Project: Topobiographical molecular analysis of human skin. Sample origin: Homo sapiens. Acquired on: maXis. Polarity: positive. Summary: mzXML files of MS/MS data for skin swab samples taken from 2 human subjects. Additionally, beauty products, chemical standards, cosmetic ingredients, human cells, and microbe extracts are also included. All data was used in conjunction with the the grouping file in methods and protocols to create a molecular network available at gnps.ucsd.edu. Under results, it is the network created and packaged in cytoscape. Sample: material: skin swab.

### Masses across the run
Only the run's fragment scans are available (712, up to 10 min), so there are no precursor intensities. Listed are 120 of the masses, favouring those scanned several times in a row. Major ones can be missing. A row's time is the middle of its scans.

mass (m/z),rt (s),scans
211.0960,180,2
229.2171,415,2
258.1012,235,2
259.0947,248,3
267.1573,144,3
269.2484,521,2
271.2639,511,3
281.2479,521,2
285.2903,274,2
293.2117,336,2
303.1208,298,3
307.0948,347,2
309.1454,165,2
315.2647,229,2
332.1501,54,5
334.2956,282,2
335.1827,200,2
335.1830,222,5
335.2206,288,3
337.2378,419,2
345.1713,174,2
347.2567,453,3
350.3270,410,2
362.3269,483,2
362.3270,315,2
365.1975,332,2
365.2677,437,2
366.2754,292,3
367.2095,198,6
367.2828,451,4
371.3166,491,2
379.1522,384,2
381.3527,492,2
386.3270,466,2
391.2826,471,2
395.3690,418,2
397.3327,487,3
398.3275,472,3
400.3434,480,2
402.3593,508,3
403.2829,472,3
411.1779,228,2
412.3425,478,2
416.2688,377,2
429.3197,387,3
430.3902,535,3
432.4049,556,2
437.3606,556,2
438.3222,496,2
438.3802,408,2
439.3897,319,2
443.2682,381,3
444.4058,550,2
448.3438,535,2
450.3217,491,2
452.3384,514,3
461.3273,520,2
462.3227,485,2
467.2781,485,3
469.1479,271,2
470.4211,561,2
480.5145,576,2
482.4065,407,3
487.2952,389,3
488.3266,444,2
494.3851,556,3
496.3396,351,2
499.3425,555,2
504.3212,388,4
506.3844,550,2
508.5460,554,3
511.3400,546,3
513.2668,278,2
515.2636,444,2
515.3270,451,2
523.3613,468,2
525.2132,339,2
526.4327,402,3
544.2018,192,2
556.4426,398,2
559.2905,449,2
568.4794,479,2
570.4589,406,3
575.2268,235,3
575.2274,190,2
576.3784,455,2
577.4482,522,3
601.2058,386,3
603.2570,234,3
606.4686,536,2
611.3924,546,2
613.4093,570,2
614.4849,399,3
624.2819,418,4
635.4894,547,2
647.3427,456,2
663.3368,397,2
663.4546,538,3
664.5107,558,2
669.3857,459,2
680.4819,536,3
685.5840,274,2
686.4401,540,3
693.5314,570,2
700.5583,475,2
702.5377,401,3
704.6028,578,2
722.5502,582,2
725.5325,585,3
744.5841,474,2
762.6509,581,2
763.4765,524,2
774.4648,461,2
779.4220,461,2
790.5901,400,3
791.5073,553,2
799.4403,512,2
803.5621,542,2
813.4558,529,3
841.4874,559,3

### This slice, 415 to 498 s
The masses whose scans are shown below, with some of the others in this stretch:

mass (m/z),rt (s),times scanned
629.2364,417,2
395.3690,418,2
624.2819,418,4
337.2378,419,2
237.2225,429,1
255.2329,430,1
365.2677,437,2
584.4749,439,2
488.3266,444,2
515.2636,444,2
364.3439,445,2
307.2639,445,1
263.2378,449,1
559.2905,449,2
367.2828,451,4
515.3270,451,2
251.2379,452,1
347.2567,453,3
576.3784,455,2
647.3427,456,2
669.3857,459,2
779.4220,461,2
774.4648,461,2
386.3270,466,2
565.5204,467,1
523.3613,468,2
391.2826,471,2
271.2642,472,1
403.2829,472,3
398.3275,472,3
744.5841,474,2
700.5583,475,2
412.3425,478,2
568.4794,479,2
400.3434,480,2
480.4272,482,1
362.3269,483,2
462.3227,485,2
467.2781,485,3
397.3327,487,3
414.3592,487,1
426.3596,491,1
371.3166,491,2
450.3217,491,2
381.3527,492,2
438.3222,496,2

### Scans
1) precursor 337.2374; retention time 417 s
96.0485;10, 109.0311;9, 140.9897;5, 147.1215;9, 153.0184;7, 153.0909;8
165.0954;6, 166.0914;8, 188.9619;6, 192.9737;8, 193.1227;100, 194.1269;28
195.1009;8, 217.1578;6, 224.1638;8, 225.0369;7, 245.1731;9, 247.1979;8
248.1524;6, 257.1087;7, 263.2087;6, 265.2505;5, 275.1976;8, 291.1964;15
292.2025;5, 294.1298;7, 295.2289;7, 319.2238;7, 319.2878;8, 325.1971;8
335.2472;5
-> Composition C20H33O4+; not identified further. Confidence 0.94.
Peak assignments: 153.0184 C7H5O4+; 153.0909 C9H13O2+; 193.1227 C12H17O2+; 195.1009 C11H15O3+; 217.1578 C15H21O+; 245.1731 C13H25O4+ loss of C7H8; 265.2505 C18H33O+ loss of C2O3; 275.1976 C18H27O2+ loss of C2H6O2; 291.1964 C18H27O3+ loss of C2H6O; 319.2238 C20H31O3+ loss of H2O

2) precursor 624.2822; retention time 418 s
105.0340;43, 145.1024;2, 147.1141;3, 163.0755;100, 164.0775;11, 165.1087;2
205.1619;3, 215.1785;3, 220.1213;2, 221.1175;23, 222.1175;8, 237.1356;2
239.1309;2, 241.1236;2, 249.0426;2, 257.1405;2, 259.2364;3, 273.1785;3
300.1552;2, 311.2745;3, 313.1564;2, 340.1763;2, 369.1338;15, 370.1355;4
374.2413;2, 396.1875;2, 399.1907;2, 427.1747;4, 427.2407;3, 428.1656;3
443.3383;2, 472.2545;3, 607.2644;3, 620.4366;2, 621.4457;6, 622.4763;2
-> Likely formula C34H38O10 ([M+NH4]+, ion C34H42NO10+). Confidence 0.94. Class: Benzene and substituted derivatives.
Peak assignments: 105.0340 C7H5O+; 163.0755 C10H11O2+; 221.1175 C13H17O3+; 427.1747 C24H27O7+

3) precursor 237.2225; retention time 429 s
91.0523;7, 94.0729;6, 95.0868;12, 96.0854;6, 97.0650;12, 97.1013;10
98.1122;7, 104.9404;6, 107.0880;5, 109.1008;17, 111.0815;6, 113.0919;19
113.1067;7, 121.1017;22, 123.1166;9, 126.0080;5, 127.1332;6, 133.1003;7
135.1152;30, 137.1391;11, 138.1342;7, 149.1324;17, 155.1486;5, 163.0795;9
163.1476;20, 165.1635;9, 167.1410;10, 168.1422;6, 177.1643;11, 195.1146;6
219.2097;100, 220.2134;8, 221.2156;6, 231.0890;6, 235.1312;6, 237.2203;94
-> Composition C16H29O+; not identified further. Confidence 0.99.
Peak assignments: 91.0523 C7H7+; 95.0868 C7H11+; 97.0650 C6H9O+; 97.1013 C7H13+; 109.1008 C8H13+; 111.0815 C7H11O+; 121.1017 C9H13+; 123.1166 C9H15+; 135.1152 C10H15+; 149.1324 C11H17+ loss of C5H12O; 163.1476 C12H19+ loss of C4H10O; 165.1635 C12H21+ loss of C4H8O; 167.1410 C11H19O+ loss of C5H10; 177.1643 C13H21+ loss of C3H8O; 219.2097 C16H27+ loss of H2O; 237.2203 precursor
Possible structures for C16H28O [M+H]+ (probability): Ambroxide, CC1(C)CCCC2(C)C1CCC1(C)OCCC12 (0.06); something else (0.94)

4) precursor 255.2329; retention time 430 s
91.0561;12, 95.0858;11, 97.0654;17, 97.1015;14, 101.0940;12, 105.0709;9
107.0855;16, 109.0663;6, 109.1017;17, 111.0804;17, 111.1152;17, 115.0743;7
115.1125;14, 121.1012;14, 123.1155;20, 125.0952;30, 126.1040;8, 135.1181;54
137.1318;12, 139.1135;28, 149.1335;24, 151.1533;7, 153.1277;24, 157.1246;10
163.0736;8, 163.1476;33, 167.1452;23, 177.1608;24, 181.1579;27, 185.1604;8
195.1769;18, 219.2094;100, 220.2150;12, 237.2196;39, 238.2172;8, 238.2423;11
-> Composition C16H31O2+; not identified further. Confidence 1.00.
Peak assignments: 95.0858 C7H11+; 97.0654 C6H9O+; 97.1015 C7H13+; 101.0940 C6H13O+; 105.0709 C8H9+; 107.0855 C8H11+; 109.1017 C8H13+; 111.0804 C7H11O+; 111.1152 C8H15+; 115.0743 C6H11O2+; 115.1125 C7H15O+; 121.1012 C9H13+; 123.1155 C9H15+; 125.0952 C8H13O+; 137.1318 C10H17+; 153.1277 C10H17O+; 177.1608 C13H21+; 181.1579 C12H21O+ loss of C4H10O; 219.2094 C16H27+ loss of 2 H2O; 237.2196 C16H29O+ loss of H2O

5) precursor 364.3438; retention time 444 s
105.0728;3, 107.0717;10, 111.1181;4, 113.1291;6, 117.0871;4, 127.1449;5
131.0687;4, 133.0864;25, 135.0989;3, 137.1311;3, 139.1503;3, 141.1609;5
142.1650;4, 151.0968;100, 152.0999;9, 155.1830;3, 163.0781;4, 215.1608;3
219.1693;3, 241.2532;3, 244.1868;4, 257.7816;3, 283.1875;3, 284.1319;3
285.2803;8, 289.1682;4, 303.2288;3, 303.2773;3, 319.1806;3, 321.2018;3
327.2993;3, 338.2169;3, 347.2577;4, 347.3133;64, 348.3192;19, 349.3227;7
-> Likely formula C20H42O4 ([M+NH4]+, ion C20H46NO4+). Confidence 0.94.
Peak assignments: 111.1181 C8H15+; 131.0687 C6H11O3+; 151.0968 C6H15O4+; 285.2803 C18H37O2+; 347.3133 C20H43O4+ loss of NH3
Possible structures for C20H42O4 [M+NH4]+ (probability): 2-[2-(2-tetradecoxyethoxy)ethoxy]ethanol, CCCCCCCCCCCCCCOCCOCCOCCO (0.48); something else (0.52)

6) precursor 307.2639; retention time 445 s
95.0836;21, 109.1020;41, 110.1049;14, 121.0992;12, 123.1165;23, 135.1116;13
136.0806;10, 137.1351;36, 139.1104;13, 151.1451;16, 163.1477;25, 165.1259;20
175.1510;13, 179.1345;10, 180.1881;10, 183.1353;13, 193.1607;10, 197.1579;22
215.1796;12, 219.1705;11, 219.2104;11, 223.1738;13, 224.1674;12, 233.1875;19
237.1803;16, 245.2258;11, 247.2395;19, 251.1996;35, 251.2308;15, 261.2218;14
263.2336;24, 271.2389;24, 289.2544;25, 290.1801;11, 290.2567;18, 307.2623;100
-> Composition C20H35O2+; not identified further. Confidence 0.99.
Peak assignments: 95.0836 C7H11+; 109.1020 C8H13+; 121.0992 C9H13+; 123.1165 C9H15+; 139.1104 C9H15O+; 163.1477 C12H19+; 165.1259 C11H17O+; 183.1353 C11H19O2+; 219.1705 C15H23O+ loss of C5H12O; 219.2104 C16H27+ loss of C4H8O2; 233.1875 C16H25O+ loss of C4H10O; 245.2258 C18H29+ loss of C2H6O2; 247.2395 C18H31+ loss of C2H4O2; 251.1996 C16H27O2+ loss of C4H8; 261.2218 C18H29O+ loss of C2H6O; 263.2336 C18H31O+ loss of C2H4O; 271.2389 C20H31+ loss of 2 H2O; 289.2544 C20H33O+ loss of H2O; 307.2623 precursor

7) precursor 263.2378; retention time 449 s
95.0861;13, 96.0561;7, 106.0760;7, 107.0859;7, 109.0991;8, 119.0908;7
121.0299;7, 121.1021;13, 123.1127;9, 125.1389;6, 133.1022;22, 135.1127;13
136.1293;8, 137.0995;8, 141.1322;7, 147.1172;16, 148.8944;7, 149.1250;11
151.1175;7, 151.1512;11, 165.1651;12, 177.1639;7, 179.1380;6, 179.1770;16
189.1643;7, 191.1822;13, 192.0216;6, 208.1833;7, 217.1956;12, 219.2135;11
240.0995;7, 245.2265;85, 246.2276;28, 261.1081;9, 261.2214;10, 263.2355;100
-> Composition C18H31O+; not identified further. Confidence 0.98.
Peak assignments: 95.0861 C7H11+; 107.0859 C8H11+; 109.0991 C8H13+; 121.1021 C9H13+; 133.1022 C10H13+; 147.1172 C11H15+; 177.1639 C13H21+ loss of C5H10O; 179.1770 C13H23+ loss of C5H8O; 189.1643 C14H21+ loss of C4H10O; 217.1956 C16H25+ loss of C2H6O; 245.2265 C18H29+ loss of H2O; 263.2355 precursor

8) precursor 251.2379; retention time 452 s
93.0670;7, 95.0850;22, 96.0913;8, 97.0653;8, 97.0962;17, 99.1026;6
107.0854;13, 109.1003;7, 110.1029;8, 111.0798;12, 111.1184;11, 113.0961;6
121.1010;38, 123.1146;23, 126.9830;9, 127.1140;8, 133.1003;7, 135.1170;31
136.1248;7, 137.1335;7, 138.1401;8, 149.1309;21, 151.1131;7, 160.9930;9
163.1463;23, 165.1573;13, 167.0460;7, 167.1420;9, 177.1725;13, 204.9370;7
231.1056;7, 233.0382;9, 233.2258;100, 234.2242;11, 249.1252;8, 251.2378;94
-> Composition C17H31O+; not identified further. Confidence 0.98.
Peak assignments: 95.0850 C7H11+; 97.0653 C6H9O+; 107.0854 C8H11+; 109.1003 C8H13+; 111.0798 C7H11O+; 113.0961 C7H13O+; 121.1010 C9H13+; 123.1146 C9H15+; 133.1003 C10H13+; 135.1170 C10H15+; 137.1335 C10H17+; 149.1309 C11H17+; 163.1463 C12H19+ loss of C5H12O; 167.1420 C11H19O+ loss of C6H12; 233.2258 C17H29+ loss of H2O; 251.2378 precursor

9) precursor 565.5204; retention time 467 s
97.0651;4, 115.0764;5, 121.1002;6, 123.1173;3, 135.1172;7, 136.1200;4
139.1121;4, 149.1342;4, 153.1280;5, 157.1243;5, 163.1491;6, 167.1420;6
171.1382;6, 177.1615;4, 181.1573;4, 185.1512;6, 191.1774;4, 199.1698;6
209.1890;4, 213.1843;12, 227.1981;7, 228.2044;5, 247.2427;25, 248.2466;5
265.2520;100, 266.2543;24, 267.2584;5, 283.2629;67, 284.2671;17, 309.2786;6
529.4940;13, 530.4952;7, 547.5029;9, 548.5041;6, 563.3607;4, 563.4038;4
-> Composition C36H69O4+; not identified further. Confidence 1.00.
Peak assignments: 115.0764 C6H11O2+; 121.1002 C9H13+; 135.1172 C10H15+; 153.1280 C10H17O+; 163.1491 C12H19+; 167.1420 C11H19O+; 171.1382 C10H19O2+; 181.1573 C12H21O+; 185.1512 C11H21O2+; 199.1698 C12H23O2+; 213.1843 C13H25O2+; 227.1981 C14H27O2+; 247.2427 C18H31+; 265.2520 C18H33O+; 283.2629 C18H35O2+; 309.2786 C20H37O2+; 529.4940 C36H65O2+ loss of 2 H2O; 547.5029 C36H67O3+ loss of H2O

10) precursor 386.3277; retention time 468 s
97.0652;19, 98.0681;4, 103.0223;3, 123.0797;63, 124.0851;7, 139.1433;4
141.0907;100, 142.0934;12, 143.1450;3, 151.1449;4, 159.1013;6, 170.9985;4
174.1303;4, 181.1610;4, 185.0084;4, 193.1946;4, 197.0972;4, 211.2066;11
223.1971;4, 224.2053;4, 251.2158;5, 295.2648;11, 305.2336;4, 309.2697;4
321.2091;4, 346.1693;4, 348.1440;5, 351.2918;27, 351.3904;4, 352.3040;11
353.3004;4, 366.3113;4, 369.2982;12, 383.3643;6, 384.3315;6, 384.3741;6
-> Likely formula C22H40O4 ([M+NH4]+, ion C22H44NO4+). Confidence 0.93.
Peak assignments: 97.0652 C6H9O+; 123.0797 C8H11O+; 141.0907 C8H13O2+; 159.1013 C8H15O3+; 211.2066 C14H27O+; 295.2648 C19H35O2+ loss of C3H9NO2; 369.2982 C22H41O4+ loss of NH3

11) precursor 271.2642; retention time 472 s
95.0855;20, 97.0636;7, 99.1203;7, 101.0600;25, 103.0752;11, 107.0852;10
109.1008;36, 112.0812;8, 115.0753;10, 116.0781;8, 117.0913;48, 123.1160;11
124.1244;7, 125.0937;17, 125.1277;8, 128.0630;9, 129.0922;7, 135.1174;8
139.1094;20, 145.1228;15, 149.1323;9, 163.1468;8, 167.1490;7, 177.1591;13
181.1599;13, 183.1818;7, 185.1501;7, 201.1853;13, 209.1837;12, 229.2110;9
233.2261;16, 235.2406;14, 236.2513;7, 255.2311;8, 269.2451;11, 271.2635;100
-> Likely formula C17H34O2 ([M+H]+, ion C17H35O2+). Confidence 0.97.
Peak assignments: 95.0855 C7H11+; 97.0636 C6H9O+; 101.0600 C5H9O2+; 103.0752 C5H11O2+; 107.0852 C8H11+; 109.1008 C8H13+; 115.0753 C6H11O2+; 117.0913 C6H13O2+; 123.1160 C9H15+; 125.0937 C8H13O+; 129.0922 C7H13O2+; 135.1174 C10H15+; 139.1094 C9H15O+; 145.1228 C8H17O2+; 149.1323 C11H17+; 201.1853 C12H25O2+ loss of C5H10; 235.2406 C17H31+ loss of 2 H2O; 255.2311 C16H31O2+ loss of CH4; 271.2635 precursor

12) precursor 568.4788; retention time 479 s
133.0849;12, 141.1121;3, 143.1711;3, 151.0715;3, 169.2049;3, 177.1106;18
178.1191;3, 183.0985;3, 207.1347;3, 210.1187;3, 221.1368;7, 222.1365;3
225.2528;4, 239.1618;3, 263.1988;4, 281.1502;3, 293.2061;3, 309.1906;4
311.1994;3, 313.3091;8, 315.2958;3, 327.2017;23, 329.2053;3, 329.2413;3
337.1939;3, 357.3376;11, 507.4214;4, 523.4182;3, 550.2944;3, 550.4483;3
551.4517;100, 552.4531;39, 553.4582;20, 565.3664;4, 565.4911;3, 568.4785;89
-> Likely formula C30H62O8 ([M+NH4]+, ion C30H66NO8+). Confidence 0.94. Class: Organooxygen compounds.
Peak assignments: 309.1906 C14H29O7+; 327.2017 C14H31O8+; 507.4214 C28H59O7+ loss of C2H7NO; 551.4517 C30H63O8+ loss of NH3; 568.4785 precursor
Possible structures for C30H62O8 [M+NH4]+ (probability): CCCCCCCCCCCCCCCCOCCOCCOCCOCCOCCOCCOCCO (0.52); CCCCCCCCC(CCCCCC)COCCOCCOCCOCCOCCOCCOCCO (0.04); something else (0.44)

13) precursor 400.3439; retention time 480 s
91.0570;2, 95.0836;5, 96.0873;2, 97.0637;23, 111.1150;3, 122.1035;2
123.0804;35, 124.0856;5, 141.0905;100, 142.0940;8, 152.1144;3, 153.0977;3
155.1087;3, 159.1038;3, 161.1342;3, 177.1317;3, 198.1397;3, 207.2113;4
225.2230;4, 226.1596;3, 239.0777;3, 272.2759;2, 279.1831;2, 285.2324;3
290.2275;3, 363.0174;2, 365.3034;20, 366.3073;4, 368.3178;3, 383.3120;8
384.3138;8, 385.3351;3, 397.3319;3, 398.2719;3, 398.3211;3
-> Likely formula C23H42O4 ([M+NH4]+, ion C23H46NO4+). Confidence 0.95.
Peak assignments: 95.0836 C7H11+; 97.0637 C6H9O+; 123.0804 C8H11O+; 141.0905 C8H13O2+; 207.2113 C15H27+; 365.3034 C23H41O3+ loss of H2O + NH3; 383.3120 C23H43O4+ loss of NH3

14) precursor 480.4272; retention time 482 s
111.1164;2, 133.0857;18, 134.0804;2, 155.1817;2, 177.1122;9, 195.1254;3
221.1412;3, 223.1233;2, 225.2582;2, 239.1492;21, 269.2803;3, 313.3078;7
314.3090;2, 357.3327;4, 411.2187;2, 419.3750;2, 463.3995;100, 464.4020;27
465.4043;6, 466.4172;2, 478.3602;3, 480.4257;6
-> Likely formula C26H54O6 ([M+NH4]+, ion C26H58NO6+). Confidence 0.96. Class: Organooxygen compounds.
Peak assignments: 239.1492 C10H23O6+; 463.3995 C26H55O6+ loss of NH3; 480.4257 precursor
Possible structures for C26H54O6 [M+NH4]+ (probability): 2-[2-[2-[2-(2-hexadecoxyethoxy)ethoxy]ethoxy]ethoxy]ethanol, CCCCCCCCCCCCCCCCOCCOCCOCCOCCOCCO (0.46); something else (0.54)

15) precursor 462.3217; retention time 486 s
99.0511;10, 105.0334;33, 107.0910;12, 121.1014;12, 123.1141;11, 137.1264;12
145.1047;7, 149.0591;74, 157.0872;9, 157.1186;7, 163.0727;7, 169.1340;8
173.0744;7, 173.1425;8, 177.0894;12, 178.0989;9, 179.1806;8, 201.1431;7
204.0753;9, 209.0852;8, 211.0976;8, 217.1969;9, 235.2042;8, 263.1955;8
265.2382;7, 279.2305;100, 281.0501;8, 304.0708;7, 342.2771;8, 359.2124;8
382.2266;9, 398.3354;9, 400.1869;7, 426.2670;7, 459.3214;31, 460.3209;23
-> Ion formula probably C27H44NO5+. Confidence 0.54.
Peak assignments: 105.0334 C7H5O+; 121.1014 C9H13+; 149.0591 C9H9O2+; 163.0727 C10H11O2+; 177.0894 C11H13O2+; 235.2042 C16H27O+; 279.2305 C18H31O2+; 342.2771 C23H36NO+

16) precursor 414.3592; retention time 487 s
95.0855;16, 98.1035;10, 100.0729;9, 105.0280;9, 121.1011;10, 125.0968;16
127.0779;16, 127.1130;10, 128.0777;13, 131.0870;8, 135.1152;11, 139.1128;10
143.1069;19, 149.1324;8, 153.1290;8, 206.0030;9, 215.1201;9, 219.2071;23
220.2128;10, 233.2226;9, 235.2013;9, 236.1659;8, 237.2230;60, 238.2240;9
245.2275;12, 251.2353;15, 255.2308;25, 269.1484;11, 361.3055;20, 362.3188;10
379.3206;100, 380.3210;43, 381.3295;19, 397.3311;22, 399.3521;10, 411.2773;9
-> Ion formula probably C24H48NO4+. Confidence 0.62.
Peak assignments: 95.0855 C7H11+; 121.1011 C9H13+; 125.0968 C8H13O+; 135.1152 C10H15+; 139.1128 C9H15O+; 143.1069 C8H15O2+; 149.1324 C11H17+; 219.2071 C16H27+; 251.2353 C17H31O+; 255.2308 C16H31O2+; 361.3055 C24H41O2+ loss of 2 H2O + NH3; 379.3206 C24H43O3+ loss of H2O + NH3; 397.3311 C24H45O4+ loss of NH3

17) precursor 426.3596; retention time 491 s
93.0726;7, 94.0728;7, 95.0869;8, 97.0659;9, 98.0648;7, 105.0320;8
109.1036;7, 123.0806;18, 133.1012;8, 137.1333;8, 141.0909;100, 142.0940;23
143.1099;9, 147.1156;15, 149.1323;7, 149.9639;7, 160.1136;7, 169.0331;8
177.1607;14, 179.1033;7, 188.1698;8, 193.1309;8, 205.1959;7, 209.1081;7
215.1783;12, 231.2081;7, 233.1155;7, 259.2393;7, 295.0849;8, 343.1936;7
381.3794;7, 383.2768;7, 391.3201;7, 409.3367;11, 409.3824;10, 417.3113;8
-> Ion formula probably C25H48NO4+. Confidence 0.57.
Peak assignments: 97.0659 C6H9O+; 105.0320 C7H5O+; 123.0806 C8H11O+; 133.1012 C10H13+; 137.1333 C10H17+; 141.0909 C8H13O2+; 147.1156 C11H15+; 149.1323 C11H17+; 177.1607 C13H21+; 205.1959 C15H25+; 215.1783 C16H23+; 231.2081 C17H27+; 391.3201 C25H43O3+ loss of H2O + NH3

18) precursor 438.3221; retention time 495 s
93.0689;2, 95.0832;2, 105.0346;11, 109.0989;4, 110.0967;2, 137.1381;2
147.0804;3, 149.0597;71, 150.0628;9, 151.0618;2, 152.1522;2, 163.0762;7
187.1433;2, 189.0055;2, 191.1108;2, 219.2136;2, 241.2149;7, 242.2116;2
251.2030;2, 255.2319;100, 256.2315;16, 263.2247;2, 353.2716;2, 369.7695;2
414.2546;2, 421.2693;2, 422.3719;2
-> Likely formula C25H40O5 ([M+NH4]+, ion C25H44NO5+). Confidence 0.95.
Peak assignments: 105.0346 C7H5O+; 149.0597 C9H9O2+; 163.0762 C10H11O2+; 241.2149 C15H29O2+; 255.2319 C16H31O2+
Possible structures for C25H40O5 [M+NH4]+ (probability): CCCCCCCCCCCCCC(=O)OCCOCCOC(=O)c1ccccc1 (in silico) (0.21); something else (0.79)

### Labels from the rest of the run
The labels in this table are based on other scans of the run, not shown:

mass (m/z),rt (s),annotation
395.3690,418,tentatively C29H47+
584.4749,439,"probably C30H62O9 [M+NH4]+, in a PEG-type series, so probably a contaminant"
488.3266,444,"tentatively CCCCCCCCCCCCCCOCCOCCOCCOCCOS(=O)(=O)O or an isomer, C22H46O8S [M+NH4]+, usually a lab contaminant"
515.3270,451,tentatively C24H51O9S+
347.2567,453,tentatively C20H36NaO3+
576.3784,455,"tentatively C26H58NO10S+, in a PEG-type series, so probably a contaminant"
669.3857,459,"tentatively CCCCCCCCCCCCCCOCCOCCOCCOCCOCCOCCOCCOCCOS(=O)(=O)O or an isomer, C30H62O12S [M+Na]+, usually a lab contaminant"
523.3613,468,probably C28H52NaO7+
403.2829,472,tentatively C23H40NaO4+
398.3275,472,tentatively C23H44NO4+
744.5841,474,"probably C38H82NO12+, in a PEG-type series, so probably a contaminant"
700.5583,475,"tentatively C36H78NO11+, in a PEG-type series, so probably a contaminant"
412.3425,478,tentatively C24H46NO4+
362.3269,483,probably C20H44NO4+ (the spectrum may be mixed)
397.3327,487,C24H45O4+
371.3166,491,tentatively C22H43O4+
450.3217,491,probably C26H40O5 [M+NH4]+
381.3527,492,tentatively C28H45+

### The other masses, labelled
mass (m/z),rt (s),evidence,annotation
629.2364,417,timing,probably [M+Na]+ of the molecule that gives 624.2819 (C34H38O10)
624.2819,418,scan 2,probably C34H38O10 [M+NH4]+
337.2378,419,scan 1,C20H33O4+
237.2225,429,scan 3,C16H29O+
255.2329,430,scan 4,C16H31O2+
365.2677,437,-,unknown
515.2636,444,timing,"probably [M+2Na-H]+ of the molecule that gives 488.3266 (tentatively CCCCCCCCCCCCCCOCCOCCOCCOCCOS(=O)(=O)O or an isomer), usually a lab contaminant"
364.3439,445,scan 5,"probably C20H42O4 [M+NH4]+, in a PEG-type series, so probably a contaminant"
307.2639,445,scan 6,C20H35O2+
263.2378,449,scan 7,C18H31O+
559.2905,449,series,"probably an ethoxylated polymer, one of a series 44.026 Da apart in neutral mass"
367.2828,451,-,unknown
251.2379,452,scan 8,C17H31O+
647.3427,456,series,"probably an ethoxylated polymer, one of a series 44.026 Da apart in neutral mass"
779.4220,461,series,"probably an ethoxylated polymer, one of a series 44.026 Da apart in neutral mass"
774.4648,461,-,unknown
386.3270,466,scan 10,probably C22H40O4 [M+NH4]+
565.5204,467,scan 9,C36H69O4+
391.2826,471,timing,probably [M+Na]+ of the molecule that gives 386.3270 (C22H40O4)
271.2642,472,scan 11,probably C17H34O2 [M+H]+
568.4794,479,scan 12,"probably C30H62O8 [M+NH4]+, in a PEG-type series, so probably a contaminant"
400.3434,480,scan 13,probably C23H42O4 [M+NH4]+
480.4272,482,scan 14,"probably C26H54O6 [M+NH4]+, in a PEG-type series, so probably a contaminant"
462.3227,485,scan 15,tentatively C27H44NO5+
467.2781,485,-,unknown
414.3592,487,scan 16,tentatively C24H48NO4+
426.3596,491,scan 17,tentatively C25H48NO4+
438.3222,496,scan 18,probably C25H40O5 [M+NH4]+

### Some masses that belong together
- At 418 s, 2 masses probably come from one molecule, C34H38O10: 624.2819 [M+NH4]+ and 629.2364 [M+Na]+.
- At 444 s, 2 masses probably come from one molecule, tentatively CCCCCCCCCCCCCCOCCOCCOCCOCCOS(=O)(=O)O or an isomer (C22H46O8S), usually a lab contaminant: 488.3266 [M+NH4]+ and 515.2636 [M+2Na-H]+.
- At 466 s, 2 masses probably come from one molecule, C22H40O4: 386.3270 [M+NH4]+ and 391.2826 [M+Na]+.